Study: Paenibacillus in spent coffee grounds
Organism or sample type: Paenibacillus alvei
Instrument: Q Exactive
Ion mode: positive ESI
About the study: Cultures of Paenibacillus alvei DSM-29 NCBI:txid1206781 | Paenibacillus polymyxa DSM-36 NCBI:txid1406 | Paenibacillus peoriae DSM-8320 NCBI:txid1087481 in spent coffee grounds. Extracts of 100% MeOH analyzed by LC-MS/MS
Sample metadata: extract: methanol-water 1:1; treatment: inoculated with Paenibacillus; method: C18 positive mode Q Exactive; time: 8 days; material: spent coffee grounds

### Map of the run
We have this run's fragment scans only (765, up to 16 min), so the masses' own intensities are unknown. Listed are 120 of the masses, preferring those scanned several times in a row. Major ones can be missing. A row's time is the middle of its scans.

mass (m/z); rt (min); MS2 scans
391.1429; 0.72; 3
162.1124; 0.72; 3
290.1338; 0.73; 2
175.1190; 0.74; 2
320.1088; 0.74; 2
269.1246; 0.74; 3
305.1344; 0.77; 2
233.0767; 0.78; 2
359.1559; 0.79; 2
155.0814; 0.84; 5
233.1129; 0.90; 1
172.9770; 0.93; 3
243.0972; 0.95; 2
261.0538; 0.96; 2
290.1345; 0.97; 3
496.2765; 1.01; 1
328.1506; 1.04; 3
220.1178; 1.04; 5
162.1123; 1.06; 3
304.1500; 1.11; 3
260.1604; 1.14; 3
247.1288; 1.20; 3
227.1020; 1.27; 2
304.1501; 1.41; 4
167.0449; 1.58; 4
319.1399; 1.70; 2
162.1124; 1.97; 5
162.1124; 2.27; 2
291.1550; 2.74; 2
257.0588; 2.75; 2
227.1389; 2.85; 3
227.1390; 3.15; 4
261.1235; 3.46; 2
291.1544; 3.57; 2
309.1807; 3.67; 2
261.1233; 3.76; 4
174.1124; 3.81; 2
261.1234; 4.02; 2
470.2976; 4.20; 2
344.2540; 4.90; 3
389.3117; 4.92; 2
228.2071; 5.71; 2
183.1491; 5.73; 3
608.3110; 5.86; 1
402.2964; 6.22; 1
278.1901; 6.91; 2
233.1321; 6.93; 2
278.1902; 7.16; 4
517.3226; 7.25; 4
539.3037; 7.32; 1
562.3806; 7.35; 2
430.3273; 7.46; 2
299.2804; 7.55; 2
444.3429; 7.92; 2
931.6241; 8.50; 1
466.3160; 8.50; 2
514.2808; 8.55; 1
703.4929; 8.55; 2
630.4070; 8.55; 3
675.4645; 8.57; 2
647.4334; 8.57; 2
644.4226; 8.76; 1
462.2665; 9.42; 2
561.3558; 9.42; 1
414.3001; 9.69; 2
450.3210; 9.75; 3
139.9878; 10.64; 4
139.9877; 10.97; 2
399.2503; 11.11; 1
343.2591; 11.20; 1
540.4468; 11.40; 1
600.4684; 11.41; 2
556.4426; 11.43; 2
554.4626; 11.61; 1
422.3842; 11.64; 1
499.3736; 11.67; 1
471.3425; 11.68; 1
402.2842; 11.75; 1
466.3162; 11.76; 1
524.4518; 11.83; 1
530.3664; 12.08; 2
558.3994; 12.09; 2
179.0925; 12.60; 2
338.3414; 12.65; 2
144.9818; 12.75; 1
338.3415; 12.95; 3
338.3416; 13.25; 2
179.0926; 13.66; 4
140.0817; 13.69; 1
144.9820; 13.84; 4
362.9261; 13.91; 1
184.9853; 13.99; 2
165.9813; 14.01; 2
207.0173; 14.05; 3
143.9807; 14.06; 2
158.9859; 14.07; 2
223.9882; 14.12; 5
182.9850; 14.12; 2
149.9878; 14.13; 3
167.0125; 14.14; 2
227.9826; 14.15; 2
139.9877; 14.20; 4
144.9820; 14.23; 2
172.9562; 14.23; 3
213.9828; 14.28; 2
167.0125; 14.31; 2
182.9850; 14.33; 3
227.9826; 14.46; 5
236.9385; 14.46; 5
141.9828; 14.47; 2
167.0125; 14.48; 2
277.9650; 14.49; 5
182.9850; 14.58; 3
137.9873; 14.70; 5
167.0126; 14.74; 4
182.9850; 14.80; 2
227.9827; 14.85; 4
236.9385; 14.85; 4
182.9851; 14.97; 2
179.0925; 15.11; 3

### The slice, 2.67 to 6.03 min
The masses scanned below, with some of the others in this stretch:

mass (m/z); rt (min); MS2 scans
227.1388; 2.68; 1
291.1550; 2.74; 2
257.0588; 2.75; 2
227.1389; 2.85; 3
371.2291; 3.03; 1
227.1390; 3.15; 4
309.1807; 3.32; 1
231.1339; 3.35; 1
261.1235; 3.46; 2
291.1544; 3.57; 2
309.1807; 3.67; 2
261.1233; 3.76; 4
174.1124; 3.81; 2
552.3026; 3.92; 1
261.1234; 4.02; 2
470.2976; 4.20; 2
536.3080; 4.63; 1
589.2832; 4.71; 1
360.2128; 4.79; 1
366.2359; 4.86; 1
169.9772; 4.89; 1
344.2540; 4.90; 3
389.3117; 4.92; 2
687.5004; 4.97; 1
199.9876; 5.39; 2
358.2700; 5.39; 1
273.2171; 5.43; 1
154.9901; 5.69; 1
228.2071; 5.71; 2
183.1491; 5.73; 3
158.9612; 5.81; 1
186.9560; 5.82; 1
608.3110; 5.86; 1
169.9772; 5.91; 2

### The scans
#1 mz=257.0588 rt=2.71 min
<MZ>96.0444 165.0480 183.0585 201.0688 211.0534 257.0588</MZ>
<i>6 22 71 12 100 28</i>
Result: The ion is C10H13N2O4S+.
Peak assignments: 257.0588 = C10H13N2O4S+ (precursor); 211.0534 = C9H11N2O2S+ loss of CH2O2; 201.0688 = C8H13N2O2S+ loss of C2O2; 183.0585 = C8H11N2OS+ loss of C2H2O3; 165.0480 = C8H9N2S+ loss of C2H4O4; 96.0444 = C5H6NO+

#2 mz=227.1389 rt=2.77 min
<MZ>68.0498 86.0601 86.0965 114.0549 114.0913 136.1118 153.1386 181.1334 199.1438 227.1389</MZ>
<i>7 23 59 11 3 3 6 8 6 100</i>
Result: C11H19N2O3+; most likely C11H18N2O3 as [M+H]+. No structure assigned. Class: Carboxylic acids and derivatives.
Structure candidates for C11H18N2O3 [M+H]+, most likely first: CC(C)CC1NC(=O)C2C(O)CCN2C1=O (0.27); cyclo(L-Leu-L-4-Hyp), CC(C)CC1NC(=O)C2CC(O)CN2C1=O (0.12); cyclo(2-Hydroxy-Pro-Leu), CC(C)CC1NC(=O)C2(O)CCCN2C1=O (0.09); CCC(C)C1NC(=O)C2C(O)CCN2C1=O (0.06); CC(C)CC1N=C(O)C2CCC(O)N2C1=O (0.06); not listed (0.40)
Peak assignments: 227.1389 = C11H19N2O3+ (precursor); 199.1438 = C10H19N2O2+ loss of CO; 181.1334 = C10H17N2O+ loss of CH2O2; 153.1386 = C9H17N2+ loss of C2H2O3; 136.1118 = C9H14N+ loss of C2H5NO3; 114.0913 = C6H12NO+; 114.0549 = C5H8NO2+; 86.0965 = C5H12N+; 86.0601 = C4H8NO+; 68.0498 = C4H6N+

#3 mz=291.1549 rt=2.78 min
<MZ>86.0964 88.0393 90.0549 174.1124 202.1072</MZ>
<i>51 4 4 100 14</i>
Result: C12H23N2O6+; most likely C12H22N2O6 as [M+H]+. No structure assigned.
Structure candidates for C12H22N2O6 [M+H]+, most likely first: CC(C)CC(NC(=O)C(O)CO)C(=O)NC(C)C(=O)O (in silico) (0.18); not listed (0.82)
Peak assignments: 202.1072 = C9H16NO4+ loss of C3H7NO2; 174.1124 = C8H16NO3+; 90.0549 = C3H8NO2+; 88.0393 = C3H6NO2+; 86.0964 = C5H12N+

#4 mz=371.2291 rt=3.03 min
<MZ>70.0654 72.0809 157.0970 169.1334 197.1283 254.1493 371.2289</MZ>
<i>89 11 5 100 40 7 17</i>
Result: C17H31N4O5+; most likely C17H30N4O5 as [M+H]+. No structure assigned. Class: Polypeptides.
Structure candidates for C17H30N4O5 [M+H]+, most likely first: CC(C)C(NC(=O)C1CCCN1)C(=O)NC(C(=O)NCC(=O)O)C(C)C (in silico) (0.22); not listed (0.78)
Peak assignments: 371.2289 = C17H31N4O5+ (precursor); 254.1493 = C12H20N3O3+; 197.1283 = C10H17N2O2+; 169.1334 = C9H17N2O+; 157.0970 = C7H13N2O2+; 72.0809 = C4H10N+; 70.0654 = C4H8N+

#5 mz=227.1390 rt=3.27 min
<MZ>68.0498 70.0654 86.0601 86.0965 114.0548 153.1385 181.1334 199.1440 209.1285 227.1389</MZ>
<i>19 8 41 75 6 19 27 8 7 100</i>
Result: C11H19N2O3+; most likely C11H18N2O3 as [M+H]+. No structure assigned. Class: Carboxylic acids and derivatives.
Structure candidates for C11H18N2O3 [M+H]+, most likely first: CC(C)CC1NC(=O)C2C(O)CCN2C1=O (0.27); cyclo(L-Leu-L-4-Hyp), CC(C)CC1NC(=O)C2CC(O)CN2C1=O (0.12); cyclo(2-Hydroxy-Pro-Leu), CC(C)CC1NC(=O)C2(O)CCCN2C1=O (0.09); CCC(C)C1NC(=O)C2C(O)CCN2C1=O (0.06); CC(C)CC1N=C(O)C2CCC(O)N2C1=O (0.06); not listed (0.40)
Peak assignments: 227.1389 = C11H19N2O3+ (precursor); 209.1285 = C11H17N2O2+ loss of H2O; 199.1440 = C10H19N2O2+ loss of CO; 181.1334 = C10H17N2O+ loss of CH2O2; 153.1385 = C9H17N2+ loss of C2H2O3; 114.0548 = C5H8NO2+; 86.0965 = C5H12N+; 86.0601 = C4H8NO+; 70.0654 = C4H8N+; 68.0498 = C4H6N+

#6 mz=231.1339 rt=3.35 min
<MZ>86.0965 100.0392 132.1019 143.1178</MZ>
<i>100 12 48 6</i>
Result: C10H19N2O4+; most likely C10H18N2O4 as [M+H]+. No structure assigned. Class: Carboxylic acids and derivatives.
Structure candidates for C10H18N2O4 [M+H]+, most likely first: 2-[(2-acetamidoacetyl)amino]-4-methylpentanoic acid, CC(=O)NCC(=O)NC(CC(C)C)C(=O)O (0.19); not listed (0.81)
Peak assignments: 143.1178 = C7H15N2O+ loss of C3H4O3; 132.1019 = C6H14NO2+ loss of C4H5NO2; 100.0392 = C4H6NO2+; 86.0965 = C5H12N+

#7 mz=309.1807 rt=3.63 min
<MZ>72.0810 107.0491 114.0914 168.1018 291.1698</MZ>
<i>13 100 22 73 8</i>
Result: C16H25N2O4+; most likely C16H24N2O4 as [M+H]+. No structure assigned. Class: Carboxylic acids and derivatives.
Structure candidates for C16H24N2O4 [M+H]+, most likely first: CC(=O)NC(C(=O)NC(CO)Cc1ccc(O)cc1)C(C)C (in silico) (0.19); not listed (0.81)
Peak assignments: 291.1698 = C16H23N2O3+ loss of H2O; 168.1018 = C9H14NO2+; 114.0914 = C6H12NO+; 107.0491 = C7H7O+; 72.0810 = C4H10N+

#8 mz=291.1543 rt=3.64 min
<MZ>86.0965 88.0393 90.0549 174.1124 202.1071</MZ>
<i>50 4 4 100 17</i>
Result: C12H23N2O6+; most likely C12H22N2O6 as [M+H]+. No structure assigned.
Structure candidates for C12H22N2O6 [M+H]+, most likely first: CC(C)CC(NC(=O)C(O)CO)C(=O)NC(C)C(=O)O (in silico) (0.18); not listed (0.82)
Peak assignments: 202.1071 = C9H16NO4+ loss of C3H7NO2; 174.1124 = C8H16NO3+; 90.0549 = C3H8NO2+; 88.0393 = C3H6NO2+; 86.0965 = C5H12N+

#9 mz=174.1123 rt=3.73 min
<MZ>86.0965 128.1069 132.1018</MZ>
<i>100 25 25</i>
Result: [M+H]+ of C8H15NO3; a weak lead is N-acetyl-l-leucine, CC(=O)NC(CC(C)C)C(=O)O or something close to it. Class: Carboxylic acids and derivatives.
Peak assignments: 132.1018 = C6H14NO2+ loss of C2H2O; 128.1069 = C7H14NO+ loss of CH2O2; 86.0965 = C5H12N+ loss of C3H4O3

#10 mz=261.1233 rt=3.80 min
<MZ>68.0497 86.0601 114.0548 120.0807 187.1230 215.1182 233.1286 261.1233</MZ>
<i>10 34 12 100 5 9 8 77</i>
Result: Tentative: cyclo(-L-Phe-D-6-Hyp) (C14H16N2O3, [M+H]+), O=C1C(Cc2ccccc2)NC(=O)C2(O)CCCN12, or a close isomer. Ambiguous: cyclo(Phe-4-Hyp) (O=C1NC(Cc2ccccc2)C(=O)N2CC(O)CC12) fits too. Class: Carboxylic acids and derivatives.
Peak assignments: 261.1233 = C14H17N2O3+ (precursor); 215.1182 = C13H15N2O+ loss of CH2O2; 187.1230 = C12H15N2+ loss of C2H2O3; 120.0807 = C8H10N+; 114.0548 = C5H8NO2+; 86.0601 = C4H8NO+; 68.0497 = C4H6N+

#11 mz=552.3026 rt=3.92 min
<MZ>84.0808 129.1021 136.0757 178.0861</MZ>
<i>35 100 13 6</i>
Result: C26H42N5O8+; most likely C26H41N5O8 as [M+H]+. No structure assigned. Class: Polypeptides.
Structure candidates for C26H41N5O8 [M+H]+, most likely first: CCC(C)C(NC(=O)C(Cc1ccc(O)cc1)NC(=O)C(CCCCN)NC(=O)C(N)CCC(=O)O)C(=O)O (in silico) (0.06); CC(C)CC(NC(=O)C(Cc1ccc(O)cc1)NC(=O)C(CCCCN)NC(=O)C(N)CCC(=O)O)C(=O)O (in silico) (0.05); not listed (0.89)
Peak assignments: 178.0861 = C10H12NO2+; 136.0757 = C8H10NO+; 129.1021 = C6H13N2O+; 84.0808 = C5H10N+

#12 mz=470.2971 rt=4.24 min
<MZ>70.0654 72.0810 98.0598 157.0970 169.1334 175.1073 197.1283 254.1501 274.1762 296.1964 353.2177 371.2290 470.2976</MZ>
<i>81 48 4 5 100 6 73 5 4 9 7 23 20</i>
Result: C22H40N5O6+; most likely C22H39N5O6 as [M+H]+. No structure assigned. Class: Polypeptides.
Structure candidates for C22H39N5O6 [M+H]+, most likely first: CC(C)C(N)C(=O)N1CCCC1C(=O)NC(C(=O)NCC(=O)NC(C(=O)O)C(C)C)C(C)C (in silico) (0.21); not listed (0.79)
Peak assignments: 470.2976 = C22H40N5O6+ (precursor); 371.2290 = C17H31N4O5+ loss of C5H9NO; 353.2177 = C17H29N4O4+; 296.1964 = C15H26N3O3+; 274.1762 = C12H24N3O4+; 254.1501 = C12H20N3O3+; 197.1283 = C10H17N2O2+; 175.1073 = C7H15N2O3+; 169.1334 = C9H17N2O+; 157.0970 = C7H13N2O2+; 98.0598 = C5H8NO+; 72.0810 = C4H10N+; 70.0654 = C4H8N+

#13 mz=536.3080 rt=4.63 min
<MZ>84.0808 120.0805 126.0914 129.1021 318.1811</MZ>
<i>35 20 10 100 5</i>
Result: C26H42N5O7+; most likely C26H41N5O7 as [M+H]+. No structure assigned. Class: Polypeptides.
Structure candidates for C26H41N5O7 [M+H]+, most likely first: CC(C)CC(NC(=O)C(CCC(=O)O)NC(=O)C(CCCCN)NC(=O)C(N)Cc1ccccc1)C(=O)O (in silico) (0.07); CCC(C)C(NC(=O)C(CCC(=O)O)NC(=O)C(CCCCN)NC(=O)C(N)Cc1ccccc1)C(=O)O (in silico) (0.03); not listed (0.90)
Peak assignments: 318.1811 = C17H24N3O3+; 129.1021 = C6H13N2O+; 126.0914 = C7H12NO+; 120.0805 = C8H10N+; 84.0808 = C5H10N+

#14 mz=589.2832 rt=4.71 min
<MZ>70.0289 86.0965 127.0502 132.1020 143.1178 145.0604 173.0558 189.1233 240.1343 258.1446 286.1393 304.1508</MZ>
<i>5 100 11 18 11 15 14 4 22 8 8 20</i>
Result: The ion is C24H41N6O11+.
Peak assignments: 304.1508 = C12H22N3O6+; 286.1393 = C12H20N3O5+; 258.1446 = C11H20N3O4+; 240.1343 = C11H18N3O3+; 189.1233 = C8H17N2O3+; 173.0558 = C6H9N2O4+; 145.0604 = C5H9N2O3+; 143.1178 = C7H15N2O+; 132.1020 = C6H14NO2+; 127.0502 = C5H7N2O2+; 86.0965 = C5H12N+; 70.0289 = C3H4NO+

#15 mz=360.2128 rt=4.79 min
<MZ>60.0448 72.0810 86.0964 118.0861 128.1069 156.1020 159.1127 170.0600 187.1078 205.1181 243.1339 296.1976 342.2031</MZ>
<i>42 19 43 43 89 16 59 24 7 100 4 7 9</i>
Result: C16H30N3O6+; most likely C16H29N3O6 as [M+H]+. No structure assigned.
Peak assignments: 342.2031 = C16H28N3O5+ loss of H2O; 296.1976 = C15H26N3O3+ loss of CH2O2 + H2O; 243.1339 = C11H19N2O4+; 205.1181 = C8H17N2O4+; 187.1078 = C8H15N2O3+; 170.0600 = C11H8NO+; 159.1127 = C7H15N2O2+; 156.1020 = C8H14NO2+; 128.1069 = C7H14NO+; 118.0861 = C5H12NO2+; 86.0964 = C5H12N+; 72.0810 = C4H10N+; 60.0448 = C2H6NO+

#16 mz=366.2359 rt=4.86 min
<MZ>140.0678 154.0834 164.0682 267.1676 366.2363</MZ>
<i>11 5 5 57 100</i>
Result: C17H33N3NaO4+; most likely C17H33N3O4 as [M+Na]+. No structure assigned.
Peak assignments: 366.2363 = C17H33N3NaO4+ (precursor); 267.1676 = C12H24N2NaO3+ loss of C5H9NO; 164.0682 = C7H11NNaO2+; 154.0834 = C6H13NNaO2+; 140.0678 = C5H11NNaO2+

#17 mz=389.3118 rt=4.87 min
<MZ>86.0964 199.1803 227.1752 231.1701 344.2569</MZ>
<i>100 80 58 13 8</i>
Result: C19H41N4O4+; most likely C19H37N3O4 as [M+NH4]+. No structure assigned. Class: Polypeptides.
Peak assignments: 231.1701 = C11H23N2O3+; 227.1752 = C12H23N2O2+; 199.1803 = C11H23N2O+; 86.0964 = C5H12N+

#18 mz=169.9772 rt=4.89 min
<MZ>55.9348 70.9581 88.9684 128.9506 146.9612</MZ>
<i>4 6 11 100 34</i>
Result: Likely inorganic or metal-containing ion.

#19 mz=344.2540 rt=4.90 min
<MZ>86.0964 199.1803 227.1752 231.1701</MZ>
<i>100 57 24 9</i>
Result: Comes out with scan 16, and the two masses fit one molecule, C17H33N3O4, as [M+Na]+ there and [M+H]+ here. So this ion is probably C17H34N3O4+.
Structure candidates for C17H33N3O4 [M+H]+, most likely first: Ile-Ile-Val, CCC(C)C(N)C(=O)NC(C(=O)NC(C(=O)O)C(C)C)C(C)CC (0.18); Leu-Ile-Val, CCC(C)C(NC(=O)C(N)CC(C)C)C(=O)NC(C(=O)O)C(C)C (0.07); Ile-Leu-Val, CCC(C)C(N)C(=O)NC(CC(C)C)C(=O)NC(C(=O)O)C(C)C (0.07); Leu-Leu-Val, CC(C)CC(N)C(=O)NC(CC(C)C)C(=O)NC(C(=O)O)C(C)C (0.05); not listed (0.63)
Peak assignments: 231.1701 = C11H23N2O3+; 227.1752 = C12H23N2O2+; 199.1803 = C11H23N2O+; 86.0964 = C5H12N+

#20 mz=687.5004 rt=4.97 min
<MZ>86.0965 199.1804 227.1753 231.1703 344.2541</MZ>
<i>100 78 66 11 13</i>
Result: Tentative composition C34H67N6O8+.
Structure candidates for C17H33N3O4 [2M+H]+, most likely first: Leu-Leu-Val, CC(C)CC(N)C(=O)NC(CC(C)C)C(=O)NC(C(=O)O)C(C)C (0.10); Leu-Ile-Val, CCC(C)C(NC(=O)C(N)CC(C)C)C(=O)NC(C(=O)O)C(C)C (0.03); Ile-Leu-Val, CCC(C)C(N)C(=O)NC(CC(C)C)C(=O)NC(C(=O)O)C(C)C (0.03); not listed (0.84)
Peak assignments: 344.2541 = C17H34N3O4+; 231.1703 = C11H23N2O3+; 227.1753 = C12H23N2O2+; 199.1804 = C11H23N2O+; 86.0965 = C5H12N+

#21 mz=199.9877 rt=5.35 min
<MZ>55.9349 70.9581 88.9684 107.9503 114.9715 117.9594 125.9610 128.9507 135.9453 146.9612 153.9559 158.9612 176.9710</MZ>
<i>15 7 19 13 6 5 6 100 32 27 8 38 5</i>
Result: Likely inorganic or metal-containing ion.

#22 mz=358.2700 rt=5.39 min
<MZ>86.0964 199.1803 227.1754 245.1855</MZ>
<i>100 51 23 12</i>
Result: C18H36N3O4+; most likely C18H35N3O4 as [M+H]+. No structure assigned.
Structure candidates for C18H35N3O4 [M+H]+, most likely first: Leu-leu-leu, CC(C)CC(N)C(=O)NC(CC(C)C)C(=O)NC(CC(C)C)C(=O)O (0.15); Ile-Ile-Ile, CCC(C)C(N)C(=O)NC(C(=O)NC(C(=O)O)C(C)CC)C(C)CC (0.04); not listed (0.81)
Peak assignments: 245.1855 = C12H25N2O3+; 227.1754 = C12H23N2O2+; 199.1803 = C11H23N2O+; 86.0964 = C5H12N+

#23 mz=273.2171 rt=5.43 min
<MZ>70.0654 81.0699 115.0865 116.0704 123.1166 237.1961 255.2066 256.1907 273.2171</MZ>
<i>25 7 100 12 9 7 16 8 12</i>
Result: [M+H]+ of C14H28N2O3; best candidate, uncertain: Ornithine-C9:0, CCCCCCCCC(=O)NC(CCCN)C(=O)O. Class: Carboxylic acids and derivatives.
Structure candidates for C14H28N2O3 [M+H]+, most likely first: Ornithine-C9:0, CCCCCCCCC(=O)NC(CCCN)C(=O)O (0.62); not listed (0.38)
Peak assignments: 273.2171 = C14H29N2O3+ (precursor); 256.1907 = C14H26NO3+ loss of NH3; 255.2066 = C14H27N2O2+ loss of H2O; 237.1961 = C14H25N2O+ loss of 2 H2O; 123.1166 = C9H15+; 116.0704 = C5H10NO2+; 115.0865 = C5H11N2O+; 81.0699 = C6H9+; 70.0654 = C4H8N+

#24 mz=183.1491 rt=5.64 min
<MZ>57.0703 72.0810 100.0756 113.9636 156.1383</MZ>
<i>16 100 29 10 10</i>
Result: The ion is C10H19N2O+.
Peak assignments: 156.1383 = C9H18NO+ loss of HCN; 100.0756 = C5H10NO+ loss of C5H9N; 72.0810 = C4H10N+; 57.0703 = C4H9+

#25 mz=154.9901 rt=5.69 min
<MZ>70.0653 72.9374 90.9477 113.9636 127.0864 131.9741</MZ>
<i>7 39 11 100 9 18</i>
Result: Likely inorganic or metal-containing ion.

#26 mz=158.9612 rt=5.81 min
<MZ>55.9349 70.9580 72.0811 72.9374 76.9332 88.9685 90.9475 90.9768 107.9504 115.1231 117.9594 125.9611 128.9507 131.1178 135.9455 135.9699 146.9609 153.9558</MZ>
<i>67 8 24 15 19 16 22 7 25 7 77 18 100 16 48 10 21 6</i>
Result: Likely inorganic or metal-containing ion.

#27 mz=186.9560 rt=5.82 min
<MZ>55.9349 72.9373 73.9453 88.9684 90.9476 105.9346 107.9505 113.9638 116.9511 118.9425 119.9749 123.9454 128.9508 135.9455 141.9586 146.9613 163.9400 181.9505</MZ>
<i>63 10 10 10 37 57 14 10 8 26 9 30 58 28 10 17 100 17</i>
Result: Likely inorganic or metal-containing ion.

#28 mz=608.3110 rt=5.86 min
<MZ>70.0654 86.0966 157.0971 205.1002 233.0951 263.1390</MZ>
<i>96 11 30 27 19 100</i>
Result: No annotation.

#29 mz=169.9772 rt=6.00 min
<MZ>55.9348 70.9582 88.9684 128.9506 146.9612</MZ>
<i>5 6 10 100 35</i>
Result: Likely inorganic or metal-containing ion.

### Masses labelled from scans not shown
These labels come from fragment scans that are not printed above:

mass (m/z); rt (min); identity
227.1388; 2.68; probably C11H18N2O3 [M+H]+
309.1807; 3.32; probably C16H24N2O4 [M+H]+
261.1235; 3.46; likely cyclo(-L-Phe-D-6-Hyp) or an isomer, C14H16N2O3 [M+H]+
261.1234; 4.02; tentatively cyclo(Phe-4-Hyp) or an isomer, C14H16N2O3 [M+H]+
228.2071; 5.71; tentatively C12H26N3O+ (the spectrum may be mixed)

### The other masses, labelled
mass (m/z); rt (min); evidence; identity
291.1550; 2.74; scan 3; probably C12H22N2O6 [M+H]+
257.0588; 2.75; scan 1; C10H13N2O4S+
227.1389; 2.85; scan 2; probably C11H18N2O3 [M+H]+
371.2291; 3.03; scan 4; probably C17H30N4O5 [M+H]+
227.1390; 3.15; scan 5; probably C11H18N2O3 [M+H]+
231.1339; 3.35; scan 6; probably C10H18N2O4 [M+H]+
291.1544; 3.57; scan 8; probably C12H22N2O6 [M+H]+
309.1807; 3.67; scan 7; probably C16H24N2O4 [M+H]+
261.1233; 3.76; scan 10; tentatively cyclo(-L-Phe-D-6-Hyp) or an isomer, C14H16N2O3 [M+H]+
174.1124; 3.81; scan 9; tentatively N-acetyl-l-leucine or an isomer, C8H15NO3 [M+H]+
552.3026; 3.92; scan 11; probably C26H41N5O8 [M+H]+
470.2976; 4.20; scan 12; probably C22H39N5O6 [M+H]+
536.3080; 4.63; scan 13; probably C26H41N5O7 [M+H]+
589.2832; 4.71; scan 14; C24H41N6O11+
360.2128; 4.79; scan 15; probably C16H29N3O6 [M+H]+
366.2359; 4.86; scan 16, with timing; probably [M+Na]+ of the molecule that gives 344.2540 (C17H33N3O4)
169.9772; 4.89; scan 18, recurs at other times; probably an inorganic or metal-containing ion (perhaps background, or a peak's tail)
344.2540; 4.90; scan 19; probably C17H33N3O4 [M+H]+
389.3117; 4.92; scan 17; probably C19H37N3O4 [M+NH4]+
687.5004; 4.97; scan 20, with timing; probably [2M+H]+ of the molecule that gives 344.2540 (C17H33N3O4)
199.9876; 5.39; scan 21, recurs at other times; probably an inorganic or metal-containing ion (perhaps background, or a peak's tail)
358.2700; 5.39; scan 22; probably C18H35N3O4 [M+H]+
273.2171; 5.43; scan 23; tentatively Ornithine-C9:0, C14H28N2O3 [M+H]+
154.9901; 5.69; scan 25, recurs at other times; probably an inorganic or metal-containing ion (perhaps background, or a peak's tail)
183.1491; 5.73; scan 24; C10H19N2O+
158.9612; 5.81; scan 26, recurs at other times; probably an inorganic or metal-containing ion (perhaps background, or a peak's tail)
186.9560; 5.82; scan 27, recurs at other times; probably an inorganic or metal-containing ion (perhaps background, or a peak's tail)
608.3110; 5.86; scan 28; not assigned
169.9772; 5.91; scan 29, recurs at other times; probably an inorganic or metal-containing ion (perhaps background, or a peak's tail)

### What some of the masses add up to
- At 4.90 min, 3 masses probably come from one molecule, C17H33N3O4: 344.2540 [M+H]+, 366.2359 [M+Na]+ and 687.5004 [2M+H]+.